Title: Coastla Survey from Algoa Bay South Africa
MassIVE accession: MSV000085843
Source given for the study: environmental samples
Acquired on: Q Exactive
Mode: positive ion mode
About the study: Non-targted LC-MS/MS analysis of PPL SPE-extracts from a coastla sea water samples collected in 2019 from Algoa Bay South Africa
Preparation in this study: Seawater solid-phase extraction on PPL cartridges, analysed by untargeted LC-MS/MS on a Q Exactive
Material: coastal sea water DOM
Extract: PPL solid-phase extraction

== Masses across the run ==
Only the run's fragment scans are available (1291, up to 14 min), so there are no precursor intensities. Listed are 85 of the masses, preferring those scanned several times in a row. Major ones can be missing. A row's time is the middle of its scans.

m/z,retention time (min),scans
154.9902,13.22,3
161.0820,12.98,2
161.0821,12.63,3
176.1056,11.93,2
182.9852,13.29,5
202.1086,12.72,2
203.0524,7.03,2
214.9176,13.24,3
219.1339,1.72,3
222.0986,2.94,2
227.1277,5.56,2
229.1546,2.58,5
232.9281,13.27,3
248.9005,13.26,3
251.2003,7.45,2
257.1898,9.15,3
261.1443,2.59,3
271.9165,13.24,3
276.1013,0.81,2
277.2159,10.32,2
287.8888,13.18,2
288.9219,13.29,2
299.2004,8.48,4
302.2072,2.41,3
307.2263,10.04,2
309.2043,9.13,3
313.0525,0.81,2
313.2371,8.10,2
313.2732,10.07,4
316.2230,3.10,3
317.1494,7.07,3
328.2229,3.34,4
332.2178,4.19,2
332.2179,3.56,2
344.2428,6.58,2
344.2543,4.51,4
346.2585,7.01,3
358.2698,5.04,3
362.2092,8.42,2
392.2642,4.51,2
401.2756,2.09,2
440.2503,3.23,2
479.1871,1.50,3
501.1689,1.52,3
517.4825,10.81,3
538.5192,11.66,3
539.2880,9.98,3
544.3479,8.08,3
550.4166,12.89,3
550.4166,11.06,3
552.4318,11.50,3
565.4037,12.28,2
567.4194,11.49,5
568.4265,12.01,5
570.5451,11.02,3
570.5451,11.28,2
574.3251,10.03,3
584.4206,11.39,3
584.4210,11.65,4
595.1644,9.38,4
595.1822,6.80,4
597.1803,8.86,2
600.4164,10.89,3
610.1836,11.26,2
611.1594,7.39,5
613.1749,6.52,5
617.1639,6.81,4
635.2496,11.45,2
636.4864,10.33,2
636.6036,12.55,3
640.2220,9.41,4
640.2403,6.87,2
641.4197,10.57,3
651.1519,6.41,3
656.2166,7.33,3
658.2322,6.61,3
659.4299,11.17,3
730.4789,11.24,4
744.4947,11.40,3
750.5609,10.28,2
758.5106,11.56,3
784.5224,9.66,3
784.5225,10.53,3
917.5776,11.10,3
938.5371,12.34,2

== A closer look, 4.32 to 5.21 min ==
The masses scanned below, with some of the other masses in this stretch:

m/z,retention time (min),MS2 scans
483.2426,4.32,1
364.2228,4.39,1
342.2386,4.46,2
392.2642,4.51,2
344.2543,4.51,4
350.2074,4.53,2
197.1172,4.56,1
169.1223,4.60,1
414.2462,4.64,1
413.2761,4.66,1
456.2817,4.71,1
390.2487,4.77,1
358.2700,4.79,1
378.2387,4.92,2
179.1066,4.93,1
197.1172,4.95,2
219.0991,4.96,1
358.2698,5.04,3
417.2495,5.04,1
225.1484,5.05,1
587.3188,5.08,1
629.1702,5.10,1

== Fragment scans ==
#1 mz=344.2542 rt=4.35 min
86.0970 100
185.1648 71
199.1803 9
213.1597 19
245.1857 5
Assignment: Tentatively Val-Leu-Ile, CCC(C)C(NC(=O)C(CC(C)C)NC(=O)C(N)C(C)C)C(=O)O or a related isomer (C17H33N3O4, [M+H]+). Likely class: Polypeptides.
Assigned peaks:
245.1857: C12H25N2O3+ (C5H9NO lost)
213.1597: C11H21N2O2+
199.1803: C11H23N2O+
185.1648: C10H21N2O+
86.0970: C5H12N+

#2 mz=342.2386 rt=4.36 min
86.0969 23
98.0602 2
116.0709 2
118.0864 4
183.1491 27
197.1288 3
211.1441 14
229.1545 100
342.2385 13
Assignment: Level 2: diprotin A | C17H31N3O4 | [M+H]+ | CCC(C)C(N)C(=O)N1CCCC1C(=O)NC(C(=O)O)C(C)CC Regioisomers cannot be ruled out by MS2. Compound class: Organic acids and derivatives > Carboxylic acids and derivatives.
Assigned peaks:
342.2385: C17H32N3O4+ (precursor)
229.1545: C11H21N2O3+
211.1441: C11H19N2O2+
183.1491: C10H19N2O+
98.0602: C5H8NO+
86.0969: C5H12N+

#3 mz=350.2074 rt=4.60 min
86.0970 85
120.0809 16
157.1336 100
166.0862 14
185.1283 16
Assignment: [M+H]+ of C18H27N3O4; probably Ile-Ala-Phe, CCC(C)C(N)C(=O)NC(C)C(=O)NC(Cc1ccccc1)C(=O)O or a near isomer. Likely class: Polypeptides.
Assigned peaks:
185.1283: C9H17N2O2+
166.0862: C9H12NO2+
157.1336: C8H17N2O+
120.0809: C8H10N+
86.0970: C5H12N+

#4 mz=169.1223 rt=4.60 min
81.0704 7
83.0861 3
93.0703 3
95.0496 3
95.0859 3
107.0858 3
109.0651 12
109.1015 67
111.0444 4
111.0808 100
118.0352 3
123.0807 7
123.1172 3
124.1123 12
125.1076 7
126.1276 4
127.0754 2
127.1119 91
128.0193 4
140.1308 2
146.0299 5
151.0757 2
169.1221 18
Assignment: The ion is C10H17O2+.
Assigned peaks:
169.1221: C10H17O2+ (precursor)
127.1119: C8H15O+ (C2H2O lost)
123.0807: C8H11O+ (C2H6O lost)
111.0808: C7H11O+ (C3H6O lost)
111.0444: C6H7O2+ (C4H10 lost)
109.1015: C8H13+ (C2H4O2 lost)
109.0651: C7H9O+ (C3H8O lost)
81.0704: C6H9+ (C4H8O2 lost)

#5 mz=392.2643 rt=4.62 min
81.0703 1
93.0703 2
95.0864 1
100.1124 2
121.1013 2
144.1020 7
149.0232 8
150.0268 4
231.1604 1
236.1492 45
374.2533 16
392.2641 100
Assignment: Best ion formula, uncertain: C19H38NO7+.
Assigned peaks:
392.2641: C19H38NO7+ (precursor)
374.2533: C19H36NO6+ (H2O lost)
236.1492: C10H22NO5+
149.0232: C8H5O3+
144.1020: C7H14NO2+
100.1124: C6H14N+
93.0703: C7H9+

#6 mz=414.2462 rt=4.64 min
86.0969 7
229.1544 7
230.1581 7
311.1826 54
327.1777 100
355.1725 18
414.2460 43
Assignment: Precursor loses C3H9N to 355.1725. Tentative formulas, best first: C19H37NNaO7+, score 0.51; C25H36NO2S+, score 0.23. Top candidate: [M+Na]+ of C19H37NO7. Assuming C19H37NNaO7+: assigned ions: 355.1725 C16H28NaO7+, 327.1777 C15H28NaO6+, 311.1826 C15H28NaO5+, 86.0969 C5H12N+.

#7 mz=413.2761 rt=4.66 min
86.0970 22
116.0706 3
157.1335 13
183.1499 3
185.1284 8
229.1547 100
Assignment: Ion C20H37N4O5+, likely [M+H]+ of C20H36N4O5; structure open. Likely class: Polypeptides.
Assigned peaks:
229.1547: C11H21N2O3+
185.1284: C9H17N2O2+
157.1335: C8H17N2O+
86.0970: C5H12N+

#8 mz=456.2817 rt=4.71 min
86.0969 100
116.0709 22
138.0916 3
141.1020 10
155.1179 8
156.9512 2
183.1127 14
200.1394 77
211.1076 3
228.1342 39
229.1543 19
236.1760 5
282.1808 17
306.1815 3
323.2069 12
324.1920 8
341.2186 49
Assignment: Ion C21H38N5O6+, likely [M+H]+ of C21H37N5O6; structure open.
Assigned peaks:
341.2186: C16H29N4O4+
324.1920: C16H26N3O4+
282.1808: C14H24N3O3+
236.1760: C13H22N3O+
229.1543: C11H21N2O3+
228.1342: C10H18N3O3+
200.1394: C9H18N3O2+
183.1127: C9H15N2O2+
155.1179: C8H15N2O+
141.1020: C7H13N2O+
116.0709: C5H10NO2+
86.0969: C5H12N+

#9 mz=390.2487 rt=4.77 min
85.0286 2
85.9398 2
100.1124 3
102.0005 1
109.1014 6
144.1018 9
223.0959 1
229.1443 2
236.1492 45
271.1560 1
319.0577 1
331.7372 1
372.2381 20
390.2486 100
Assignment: Formula C19H35NO7 ([M+H]+), rings plus double bonds: 3. No structure assigned.
Assigned peaks:
390.2486: C19H36NO7+ (precursor)
372.2381: C19H34NO6+ (H2O lost)
236.1492: C10H22NO5+
229.1443: C12H21O4+
144.1018: C7H14NO2+
109.1014: C8H13+
100.1124: C6H14N+
85.0286: C4H5O2+

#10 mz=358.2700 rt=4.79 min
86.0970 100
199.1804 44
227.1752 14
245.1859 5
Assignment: Ion C18H36N3O4+, likely [M+H]+ of C18H35N3O4; structure open.
Ranked candidates for C18H35N3O4 [M+H]+:
Leu-leu-leu, CC(C)CC(N)C(=O)NC(CC(C)C)C(=O)NC(CC(C)C)C(=O)O 15%
Ile-Ile-Ile, CCC(C)C(N)C(=O)NC(C(=O)NC(C(=O)O)C(C)CC)C(C)CC 4%
something else 81%
Assigned peaks:
245.1859: C12H25N2O3+
227.1752: C12H23N2O2+
199.1804: C11H23N2O+
86.0970: C5H12N+

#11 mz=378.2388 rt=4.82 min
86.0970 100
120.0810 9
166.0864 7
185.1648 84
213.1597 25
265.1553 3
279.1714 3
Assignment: Tentatively Ile-Val-Phe, CCC(C)C(N)C(=O)NC(C(=O)NC(Cc1ccccc1)C(=O)O)C(C)C or a related isomer (C20H31N3O4, [M+H]+). Likely class: Polypeptides.
Ranked candidates for C20H31N3O4 [M+H]+:
Ile-Val-Phe, CCC(C)C(N)C(=O)NC(C(=O)NC(Cc1ccccc1)C(=O)O)C(C)C 13%
Leu-Val-Phe, CC(C)CC(N)C(=O)NC(C(=O)NC(Cc1ccccc1)C(=O)O)C(C)C 10%
Val-Leu-Phe, CC(C)CC(NC(=O)C(N)C(C)C)C(=O)NC(Cc1ccccc1)C(=O)O 7%
Val-Ile-Phe, CCC(C)C(NC(=O)C(N)C(C)C)C(=O)NC(Cc1ccccc1)C(=O)O 6%
something else 64%
Assigned peaks:
213.1597: C11H21N2O2+
185.1648: C10H21N2O+
166.0864: C9H12NO2+
120.0810: C8H10N+
86.0970: C5H12N+

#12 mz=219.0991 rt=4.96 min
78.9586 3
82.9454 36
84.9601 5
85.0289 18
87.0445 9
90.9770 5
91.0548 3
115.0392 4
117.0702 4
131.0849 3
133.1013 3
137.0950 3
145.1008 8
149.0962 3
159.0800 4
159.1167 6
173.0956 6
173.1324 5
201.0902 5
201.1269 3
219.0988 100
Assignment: The ion is C11H16NaO3+. This ion alone may not settle the call.

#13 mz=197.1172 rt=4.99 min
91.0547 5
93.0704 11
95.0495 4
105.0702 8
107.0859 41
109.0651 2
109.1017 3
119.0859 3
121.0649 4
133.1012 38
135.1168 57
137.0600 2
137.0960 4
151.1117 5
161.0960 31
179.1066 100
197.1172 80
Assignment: [M+H]+, C11H16O3, C12(C)CC(O)CC(C)(C)C1=CC(=O)O2, Loliolide [level 2]. (Organoheterocyclic compounds / Benzofurans).
Assigned peaks:
197.1172: C11H17O3+ (precursor)
179.1066: C11H15O2+ (H2O lost)
161.0960: C11H13O+ (2 H2O lost)
151.1117: C10H15O+ (CH2O2 lost)
137.0960: C9H13O+ (C2H4O2 lost)
137.0600: C8H9O2+ (C3H8O lost)
135.1168: C10H15+ (CH2O3 lost)
133.1012: C10H13+ (CH2O2 + H2O lost)
121.0649: C8H9O+ (C3H8O2 lost)
119.0859: C9H11+ (C2H6O3 lost)
109.1017: C8H13+ (C3H4O3 lost)
109.0651: C7H9O+ (C4H8O2 lost)
107.0859: C8H11+ (C3H6O3 lost)
105.0702: C8H9+ (C3H8O3 lost)
95.0495: C6H7O+
93.0704: C7H9+
91.0547: C7H7+

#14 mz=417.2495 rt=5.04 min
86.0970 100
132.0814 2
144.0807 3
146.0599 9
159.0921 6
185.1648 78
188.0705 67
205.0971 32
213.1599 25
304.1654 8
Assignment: Tentatively CCC(C)C(N)C(=O)NC(C(=O)NC(Cc1c[nH]c2ccccc12)C(=O)O)C(C)C or a related isomer (C22H32N4O4, [M+H]+). Likely class: Polypeptides.
Ranked candidates for C22H32N4O4 [M+H]+:
CCC(C)C(N)C(=O)NC(C(=O)NC(Cc1c[nH]c2ccccc12)C(=O)O)C(C)C 14%
CCC(C)C(NC(=O)C(N)C(C)C)C(=O)NC(Cc1c[nH]c2ccccc12)C(=O)O 8%
CC(C)CC(N)C(=O)NC(C(=O)NC(Cc1c[nH]c2ccccc12)C(=O)O)C(C)C 8%
something else 70%
Assigned peaks:
304.1654: C16H22N3O3+
213.1599: C11H21N2O2+
205.0971: C11H13N2O2+
188.0705: C11H10NO2+
185.1648: C10H21N2O+
159.0921: C10H11N2+
146.0599: C9H8NO+
86.0970: C5H12N+

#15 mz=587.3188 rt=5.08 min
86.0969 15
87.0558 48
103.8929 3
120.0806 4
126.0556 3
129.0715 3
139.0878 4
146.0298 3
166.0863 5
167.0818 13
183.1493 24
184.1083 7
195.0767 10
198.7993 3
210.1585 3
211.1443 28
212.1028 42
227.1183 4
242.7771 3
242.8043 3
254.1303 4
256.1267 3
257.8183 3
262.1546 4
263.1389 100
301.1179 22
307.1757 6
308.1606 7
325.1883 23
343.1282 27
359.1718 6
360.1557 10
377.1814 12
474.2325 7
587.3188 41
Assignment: Ion C29H43N6O7+, likely [M+H]+ of C29H42N6O7; structure open. Likely class: Peptidomimetics.
Assigned peaks:
587.3188: C29H43N6O7+ (precursor)
377.1814: C18H25N4O5+
360.1557: C18H22N3O5+
359.1718: C18H23N4O4+
325.1883: C15H25N4O4+
308.1606: C15H22N3O4+
307.1757: C14H27O7+
301.1179: C16H17N2O4+
263.1389: C14H19N2O3+
212.1028: C9H14N3O3+
211.1443: C11H19N2O2+
195.0767: C9H11N2O3+
184.1083: C8H14N3O2+
183.1493: C10H19N2O+
167.0818: C8H11N2O2+
166.0863: C9H12NO2+
120.0806: C8H10N+
87.0558: C3H7N2O+
86.0969: C5H12N+

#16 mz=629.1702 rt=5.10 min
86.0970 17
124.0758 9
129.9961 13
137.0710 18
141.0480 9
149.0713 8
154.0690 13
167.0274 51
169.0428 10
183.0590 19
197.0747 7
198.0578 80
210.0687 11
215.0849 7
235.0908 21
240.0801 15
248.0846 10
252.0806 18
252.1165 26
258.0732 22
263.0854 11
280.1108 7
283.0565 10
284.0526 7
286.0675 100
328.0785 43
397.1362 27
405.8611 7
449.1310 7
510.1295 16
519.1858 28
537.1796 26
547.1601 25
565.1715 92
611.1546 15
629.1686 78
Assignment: By mass alone: 137.0710 C7H9N2O+, 124.0758 C7H10NO+, 86.0970 C5H12N+. Possible markers: 86.0970 (leucine or isoleucine immonium).

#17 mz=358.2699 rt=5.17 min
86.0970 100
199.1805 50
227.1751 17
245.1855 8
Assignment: Ion C18H36N3O4+, likely [M+H]+ of C18H35N3O4; structure open.
Ranked candidates for C18H35N3O4 [M+H]+:
Leu-leu-leu, CC(C)CC(N)C(=O)NC(CC(C)C)C(=O)NC(CC(C)C)C(=O)O 15%
Ile-Ile-Ile, CCC(C)C(N)C(=O)NC(C(=O)NC(C(=O)O)C(C)CC)C(C)CC 4%
something else 81%
Assigned peaks:
245.1855: C12H25N2O3+
227.1751: C12H23N2O2+
199.1805: C11H23N2O+
86.0970: C5H12N+

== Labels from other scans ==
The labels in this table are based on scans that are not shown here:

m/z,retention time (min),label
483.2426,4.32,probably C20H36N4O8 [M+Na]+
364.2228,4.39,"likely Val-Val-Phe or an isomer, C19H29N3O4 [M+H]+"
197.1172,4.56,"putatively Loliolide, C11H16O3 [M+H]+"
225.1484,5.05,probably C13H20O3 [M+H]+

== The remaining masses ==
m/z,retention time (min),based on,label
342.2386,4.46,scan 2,"putatively diprotin A or an isomer, C17H31N3O4 [M+H]+"
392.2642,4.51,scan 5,tentatively C19H38NO7+
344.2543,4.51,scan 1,"tentatively Val-Leu-Ile or an isomer, C17H33N3O4 [M+H]+"
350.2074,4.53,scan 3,"likely Ile-Ala-Phe or an isomer, C18H27N3O4 [M+H]+"
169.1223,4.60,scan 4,C10H17O2+
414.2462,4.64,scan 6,unassigned
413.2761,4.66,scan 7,probably C20H36N4O5 [M+H]+
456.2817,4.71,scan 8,probably C21H37N5O6 [M+H]+
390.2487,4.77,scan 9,probably C19H35NO7 [M+H]+
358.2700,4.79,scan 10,probably C18H35N3O4 [M+H]+
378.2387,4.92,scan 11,"tentatively Ile-Val-Phe or an isomer, C20H31N3O4 [M+H]+"
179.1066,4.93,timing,probably [M+H-H2O]+ of the molecule that gives 197.1172 (putatively Loliolide)
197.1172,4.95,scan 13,"putatively Loliolide, C11H16O3 [M+H]+"
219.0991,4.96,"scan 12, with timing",probably [M+Na]+ of the molecule that gives 197.1172 (putatively Loliolide)
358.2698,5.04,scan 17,probably C18H35N3O4 [M+H]+
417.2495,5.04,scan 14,"tentatively CCC(C)C(N)C(=O)NC(C(=O)NC(Cc1c[nH]c2ccccc12)C(=O)O)C(C)C or an isomer, C22H32N4O4 [M+H]+"
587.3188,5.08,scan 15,probably C29H42N6O7 [M+H]+
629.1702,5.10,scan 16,unassigned

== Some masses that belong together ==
- At 4.95 min, 3 masses probably come from one molecule, putatively Loliolide (C11H16O3): 197.1172 [M+H]+, 219.0991 [M+Na]+ and 179.1066 [M+H-H2O]+.